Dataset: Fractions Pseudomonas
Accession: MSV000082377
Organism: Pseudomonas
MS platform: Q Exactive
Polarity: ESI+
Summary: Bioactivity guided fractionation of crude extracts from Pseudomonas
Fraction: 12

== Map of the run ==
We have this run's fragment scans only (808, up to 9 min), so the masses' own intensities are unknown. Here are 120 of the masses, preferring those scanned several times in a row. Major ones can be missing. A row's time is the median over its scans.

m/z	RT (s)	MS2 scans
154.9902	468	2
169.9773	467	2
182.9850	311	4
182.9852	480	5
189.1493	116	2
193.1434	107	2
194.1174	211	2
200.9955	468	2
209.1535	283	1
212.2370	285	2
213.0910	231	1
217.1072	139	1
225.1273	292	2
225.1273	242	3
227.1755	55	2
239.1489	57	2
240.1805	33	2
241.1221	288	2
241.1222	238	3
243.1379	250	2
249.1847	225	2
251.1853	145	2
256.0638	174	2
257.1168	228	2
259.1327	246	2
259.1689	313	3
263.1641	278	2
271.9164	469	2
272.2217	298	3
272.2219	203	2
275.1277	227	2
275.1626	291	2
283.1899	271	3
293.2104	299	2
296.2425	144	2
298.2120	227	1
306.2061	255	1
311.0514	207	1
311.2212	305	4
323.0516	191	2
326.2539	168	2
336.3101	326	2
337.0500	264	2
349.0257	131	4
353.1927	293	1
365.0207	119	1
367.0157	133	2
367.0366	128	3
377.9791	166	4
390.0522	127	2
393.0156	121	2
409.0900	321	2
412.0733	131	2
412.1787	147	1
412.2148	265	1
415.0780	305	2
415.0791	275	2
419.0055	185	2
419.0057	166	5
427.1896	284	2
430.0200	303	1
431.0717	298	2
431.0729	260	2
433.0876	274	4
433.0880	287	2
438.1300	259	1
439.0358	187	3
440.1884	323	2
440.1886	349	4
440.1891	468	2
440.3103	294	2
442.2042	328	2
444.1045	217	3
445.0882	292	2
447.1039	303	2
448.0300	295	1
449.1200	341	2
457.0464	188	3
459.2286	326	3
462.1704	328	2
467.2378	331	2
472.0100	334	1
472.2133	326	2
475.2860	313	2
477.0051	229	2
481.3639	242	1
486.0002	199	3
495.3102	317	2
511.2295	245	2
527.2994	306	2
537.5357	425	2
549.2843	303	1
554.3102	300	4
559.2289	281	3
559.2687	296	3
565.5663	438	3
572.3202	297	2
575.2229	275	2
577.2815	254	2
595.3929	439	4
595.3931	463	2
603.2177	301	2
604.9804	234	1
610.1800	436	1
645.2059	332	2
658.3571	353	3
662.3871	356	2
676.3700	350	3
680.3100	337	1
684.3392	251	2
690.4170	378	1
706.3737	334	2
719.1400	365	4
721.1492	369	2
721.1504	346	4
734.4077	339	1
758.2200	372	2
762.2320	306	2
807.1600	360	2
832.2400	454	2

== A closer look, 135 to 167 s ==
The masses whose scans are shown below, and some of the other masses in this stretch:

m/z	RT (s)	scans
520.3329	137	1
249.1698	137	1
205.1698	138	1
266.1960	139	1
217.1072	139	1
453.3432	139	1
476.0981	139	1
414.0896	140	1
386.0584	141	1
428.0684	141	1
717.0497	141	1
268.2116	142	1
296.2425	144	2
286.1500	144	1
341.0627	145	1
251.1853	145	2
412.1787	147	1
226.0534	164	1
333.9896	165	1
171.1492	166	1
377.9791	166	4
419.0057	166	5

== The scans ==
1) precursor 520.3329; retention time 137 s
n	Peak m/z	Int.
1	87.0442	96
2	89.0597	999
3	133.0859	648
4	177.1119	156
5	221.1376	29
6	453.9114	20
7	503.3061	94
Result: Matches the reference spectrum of undecaethylene glycol. Formula C22H46O12, ion [M+NH4]+, structure C(COCCO)OCCOCCOCCOCCOCCOCCOCCOCCOCCO. (Organooxygen compounds).
Annotated peaks:
- 503.3061 C22H47O12+ loss of NH3
- 221.1376 C10H21O5+ (*CCOCCOCCOCCOCCO)
- 177.1119 C8H17O4+ (*CCOCCOCCOCCO)
- 133.0859 C6H13O3+ (*CCOCCOCCO)
- 89.0597 C4H9O2+ (*CCOCCO)
- 87.0442 C4H7O2+

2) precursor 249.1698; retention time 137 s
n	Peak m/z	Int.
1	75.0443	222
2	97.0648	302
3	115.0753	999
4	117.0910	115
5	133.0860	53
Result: Ion C12H25O5+, likely [M+H]+ of C12H24O5; structure open. Estimated probability 0.98.
Annotated peaks:
- 133.0860 C6H13O3+
- 117.0910 C6H13O2+
- 115.0753 C6H11O2+
- 97.0648 C6H9O+
- 75.0443 C3H7O2+

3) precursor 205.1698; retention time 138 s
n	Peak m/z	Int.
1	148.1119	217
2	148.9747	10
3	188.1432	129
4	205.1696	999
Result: Ion C13H21N2+, likely [M+H]+ of C13H20N2; structure open. Estimated probability 0.92.
Annotated peaks:
- 205.1696 precursor
- 188.1432 C13H18N+ loss of NH3
- 148.1119 C10H14N+ loss of C3H7N

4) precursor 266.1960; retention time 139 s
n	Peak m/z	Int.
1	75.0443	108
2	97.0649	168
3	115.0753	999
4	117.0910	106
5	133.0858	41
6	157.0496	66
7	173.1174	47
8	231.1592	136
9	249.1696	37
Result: Elutes with scan 2, and the two masses fit one molecule, C12H24O5, as [M+H]+ there and [M+NH4]+ here. The ion is then C12H28NO5+.
Annotated peaks:
- 231.1592 C12H23O4+ loss of H2O + NH3
- 173.1174 C9H17O3+
- 133.0858 C6H13O3+
- 117.0910 C6H13O2+
- 115.0753 C6H11O2+
- 97.0649 C6H9O+
- 75.0443 C3H7O2+

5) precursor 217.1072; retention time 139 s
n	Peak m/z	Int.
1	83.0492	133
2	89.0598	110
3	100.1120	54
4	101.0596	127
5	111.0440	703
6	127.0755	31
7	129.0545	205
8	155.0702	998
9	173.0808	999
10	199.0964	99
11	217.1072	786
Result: [M+H]+ of C10H16O5; a weak lead is Lactone G (AA-DEG), O=C1CCCCC(=O)OCCOCCO1 or something close to it. Estimated probability 0.62.
Chance of each structure for C10H16O5 [M+H]+:
- Lactone G (AA-DEG), O=C1CCCCC(=O)OCCOCCO1 (0.50)
- not listed (0.50)
Annotated peaks:
- 217.1072 precursor
- 199.0964 C10H15O4+ loss of H2O
- 173.0808 C8H13O4+ loss of C2H4O
- 155.0702 C8H11O3+ loss of C2H6O2
- 129.0545 C6H9O3+ loss of C4H8O2
- 111.0440 C6H7O2+
- 101.0596 C5H9O2+
- 89.0598 C4H9O2+
- 83.0492 C5H7O+

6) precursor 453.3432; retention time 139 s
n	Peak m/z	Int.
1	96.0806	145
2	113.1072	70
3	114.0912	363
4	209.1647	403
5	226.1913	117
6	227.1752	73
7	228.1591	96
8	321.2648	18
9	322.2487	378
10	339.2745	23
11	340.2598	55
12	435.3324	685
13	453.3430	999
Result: Ion formula C24H45N4O4+; adduct and structure open. Estimated probability 0.99. Class: Lactams.
Annotated peaks:
- 453.3430 precursor
- 435.3324 C24H43N4O3+ loss of H2O
- 340.2598 C18H34N3O3+
- 322.2487 C18H32N3O2+
- 228.1591 C12H22NO3+
- 227.1752 C12H23N2O2+
- 226.1913 C12H24N3O+
- 209.1647 C12H21N2O+
- 114.0912 C6H12NO+
- 113.1072 C6H13N2+
- 96.0806 C6H10N+

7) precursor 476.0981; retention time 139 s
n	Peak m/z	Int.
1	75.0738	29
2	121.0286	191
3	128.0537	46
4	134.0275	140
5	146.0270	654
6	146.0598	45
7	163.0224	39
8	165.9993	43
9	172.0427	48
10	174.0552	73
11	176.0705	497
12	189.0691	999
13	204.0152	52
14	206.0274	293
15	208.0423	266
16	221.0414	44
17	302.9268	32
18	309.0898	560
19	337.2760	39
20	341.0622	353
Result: Ion C18H26N3O6S3+, likely [M+H]+ of C18H25N3O6S3; structure open. Estimated probability 0.78.
Annotated peaks:
- 341.0622 C14H17N2O4S2+
- 309.0898 C14H17N2O4S+
- 208.0423 C10H10NO2S+
- 206.0274 C10H8NO2S+
- 204.0152 C7H10NO2S2+
- 176.0705 C10H10NO2+
- 174.0552 C10H8NO2+
- 172.0427 C7H10NO2S+
- 165.9993 C4H8NO2S2+
- 146.0598 C9H8NO+
- 146.0270 C5H8NO2S+
- 134.0275 C4H8NO2S+
- 128.0537 C6H10NS+
- 121.0286 C7H5O2+

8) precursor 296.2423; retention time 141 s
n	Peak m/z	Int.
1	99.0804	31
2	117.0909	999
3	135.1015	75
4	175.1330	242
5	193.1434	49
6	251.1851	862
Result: [M+NH4]+ of C14H30O5; best candidate, uncertain: CCOCC(C)OCC(C)OCC(C)OCC(C)O. Estimated probability 0.53. Class: Organooxygen compounds.
Chance of each structure for C14H30O5 [M+NH4]+:
- CCOCC(C)OCC(C)OCC(C)OCC(C)O (0.53)
- 2-[2-[2-(2-ethoxypropoxy)propoxy]propoxy]propan-1-ol, CCOC(C)COC(C)COC(C)COC(C)CO (0.06)
- not listed (0.41)
Annotated peaks:
- 251.1851 C12H27O5+ loss of C2H7N
- 193.1434 C9H21O4+
- 135.1015 C6H15O3+
- 117.0909 C6H13O2+

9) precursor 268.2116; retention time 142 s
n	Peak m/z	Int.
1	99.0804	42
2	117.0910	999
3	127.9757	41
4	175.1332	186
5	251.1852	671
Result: Ion C12H30NO5+, likely [M+NH4]+ of C12H26O5; structure open. Estimated probability 0.99. Class: Organooxygen compounds.
Chance of each structure for C12H26O5 [M+NH4]+:
- 3-[3-[3-(3-hydroxypropoxy)propoxy]propoxy]propan-1-ol, OCCCOCCCOCCCOCCCO (0.22)
- CC(O)COCC(C)OC(C)COCC(C)O (0.10)
- CC(O)COC(C)COCC(C)OCC(C)O (0.03)
- not listed (0.65)
Annotated peaks:
- 251.1852 C12H27O5+ loss of NH3
- 175.1332 C9H19O3+
- 117.0910 C6H13O2+
- 99.0804 C6H11O+

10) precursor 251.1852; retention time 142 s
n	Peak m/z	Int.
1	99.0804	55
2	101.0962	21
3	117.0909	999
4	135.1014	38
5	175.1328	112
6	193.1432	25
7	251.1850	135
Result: Comes out with scan 9, and the two masses fit one molecule, C12H26O5, as [M+NH4]+ there and [M+H]+ here. So this ion is probably C12H27O5+.
Annotated peaks:
- 251.1850 precursor
- 175.1328 C9H19O3+ loss of C3H8O2
- 117.0909 C6H13O2+
- 99.0804 C6H11O+

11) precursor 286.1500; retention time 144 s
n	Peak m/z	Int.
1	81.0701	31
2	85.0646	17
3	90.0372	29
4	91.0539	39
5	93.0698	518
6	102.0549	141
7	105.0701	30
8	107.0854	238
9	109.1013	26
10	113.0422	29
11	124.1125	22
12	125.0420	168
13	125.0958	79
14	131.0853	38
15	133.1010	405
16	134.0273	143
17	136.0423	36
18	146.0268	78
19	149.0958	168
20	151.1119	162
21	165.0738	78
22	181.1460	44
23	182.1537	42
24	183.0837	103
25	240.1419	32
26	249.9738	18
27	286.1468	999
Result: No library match. Candidate ion formulas, none certain: C10H24NO8+ 0.42. Fragments with one fitting formula: 81.0701 C6H9+.

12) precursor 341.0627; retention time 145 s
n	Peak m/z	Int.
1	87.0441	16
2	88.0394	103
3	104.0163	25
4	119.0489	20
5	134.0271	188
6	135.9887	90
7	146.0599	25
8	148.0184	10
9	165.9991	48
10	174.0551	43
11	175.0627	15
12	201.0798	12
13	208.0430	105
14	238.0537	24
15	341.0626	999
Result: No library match. Candidate ion formulas, none certain: C14H17N2O4S2+ 0.78. Top candidate: [M+H]+ of C14H16N2O4S2. If C14H17N2O4S2+: fragments: 238.0537 C11H12NO3S+, 208.0430 C10H10NO2S+, 174.0551 C10H8NO2+, 165.9991 C4H8NO2S2+, 146.0599 C9H8NO+, 135.9887 C3H6NOS2+, 134.0271 C4H8NO2S+, 119.0489 C8H7O+, 104.0163 C3H6NOS+, 88.0394 C3H6NO2+, 87.0441 C4H7O2+.

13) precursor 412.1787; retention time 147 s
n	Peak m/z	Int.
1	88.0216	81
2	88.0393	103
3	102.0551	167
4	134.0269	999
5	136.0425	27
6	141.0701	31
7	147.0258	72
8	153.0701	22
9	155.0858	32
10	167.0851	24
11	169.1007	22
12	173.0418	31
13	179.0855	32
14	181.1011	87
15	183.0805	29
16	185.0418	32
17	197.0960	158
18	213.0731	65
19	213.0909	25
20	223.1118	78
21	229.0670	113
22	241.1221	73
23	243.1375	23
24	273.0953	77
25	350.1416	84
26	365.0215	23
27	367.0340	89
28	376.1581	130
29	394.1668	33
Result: Tentative composition C20H30NO6S+. Estimated probability 0.82.
Annotated peaks:
- 376.1581 C20H26NO4S+ loss of 2 H2O
- 350.1416 C18H24NO4S+ loss of C2H6O2
- 241.1221 C16H17O2+
- 223.1118 C16H15O+
- 213.0731 C14H13S+
- 197.0960 C14H13O+
- 181.1011 C14H13+
- 147.0258 C9H7S+
- 134.0269 C4H8NO2S+
- 102.0551 C4H8NO2+
- 88.0393 C3H6NO2+
- 88.0216 C3H6NS+

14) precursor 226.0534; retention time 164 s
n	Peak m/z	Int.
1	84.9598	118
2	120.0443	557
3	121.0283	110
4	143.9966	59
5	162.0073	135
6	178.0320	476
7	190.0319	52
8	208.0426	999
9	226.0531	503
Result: Ion C10H12NO3S+, likely [M+H]+ of C10H11NO3S; structure open. Estimated probability 0.95.
Chance of each structure for C10H11NO3S [M+H]+:
- OCC1N=C(c2ccccc2O)SC1O (in silico) (0.05)
- Oc1ccccc1C1=NC(C(O)O)CS1 (in silico) (0.04)
- OCC1(O)CSC(c2ccccc2O)=N1 (in silico) (0.03)
- not listed (0.88)
Annotated peaks:
- 226.0531 precursor
- 208.0426 C10H10NO2S+ loss of H2O
- 190.0319 C10H8NOS+ loss of 2 H2O
- 178.0320 C9H8NOS+ loss of CH4O2
- 121.0283 C7H5O2+
- 120.0443 C7H6NO+

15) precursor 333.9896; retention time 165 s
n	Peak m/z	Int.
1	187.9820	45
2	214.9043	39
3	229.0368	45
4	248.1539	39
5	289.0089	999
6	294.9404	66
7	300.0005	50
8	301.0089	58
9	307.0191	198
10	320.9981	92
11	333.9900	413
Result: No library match. Candidate ion formulas, none certain: C15H13BrNOS+ 0.14.

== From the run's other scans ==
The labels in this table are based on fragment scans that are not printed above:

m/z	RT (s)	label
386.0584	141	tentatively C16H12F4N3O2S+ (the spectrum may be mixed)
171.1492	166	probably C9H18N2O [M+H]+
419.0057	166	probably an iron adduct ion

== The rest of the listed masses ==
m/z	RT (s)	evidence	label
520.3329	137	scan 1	putatively undecaethylene glycol, C22H46O12 [M+NH4]+, usually a lab contaminant
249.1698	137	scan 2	probably C12H24O5 [M+H]+
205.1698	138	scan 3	probably C13H20N2 [M+H]+
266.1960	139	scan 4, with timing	probably [M+NH4]+ of the molecule that gives 249.1698 (C12H24O5)
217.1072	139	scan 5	tentatively Lactone G (AA-DEG) or an isomer, C10H16O5 [M+H]+, usually a lab contaminant
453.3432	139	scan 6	C24H45N4O4+
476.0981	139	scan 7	probably C18H25N3O6S3 [M+H]+
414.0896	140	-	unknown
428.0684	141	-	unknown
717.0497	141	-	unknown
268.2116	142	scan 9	probably C12H26O5 [M+NH4]+
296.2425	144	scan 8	tentatively CCOCC(C)OCC(C)OCC(C)OCC(C)O, C14H30O5 [M+NH4]+, usually a lab contaminant
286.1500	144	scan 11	unknown
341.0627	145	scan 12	unknown
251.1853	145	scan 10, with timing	probably [M+H]+ of the molecule that gives 268.2116 (C12H26O5)
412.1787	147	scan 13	tentatively C20H30NO6S+
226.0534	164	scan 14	probably C10H11NO3S [M+H]+
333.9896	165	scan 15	unknown
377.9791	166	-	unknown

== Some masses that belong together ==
- At 137 s, 2 masses probably come from one molecule, C12H24O5: 249.1698 [M+H]+ and 266.1960 [M+NH4]+.
- At 142 s, 2 masses probably come from one molecule, C12H26O5: 268.2116 [M+NH4]+ and 251.1853 [M+H]+.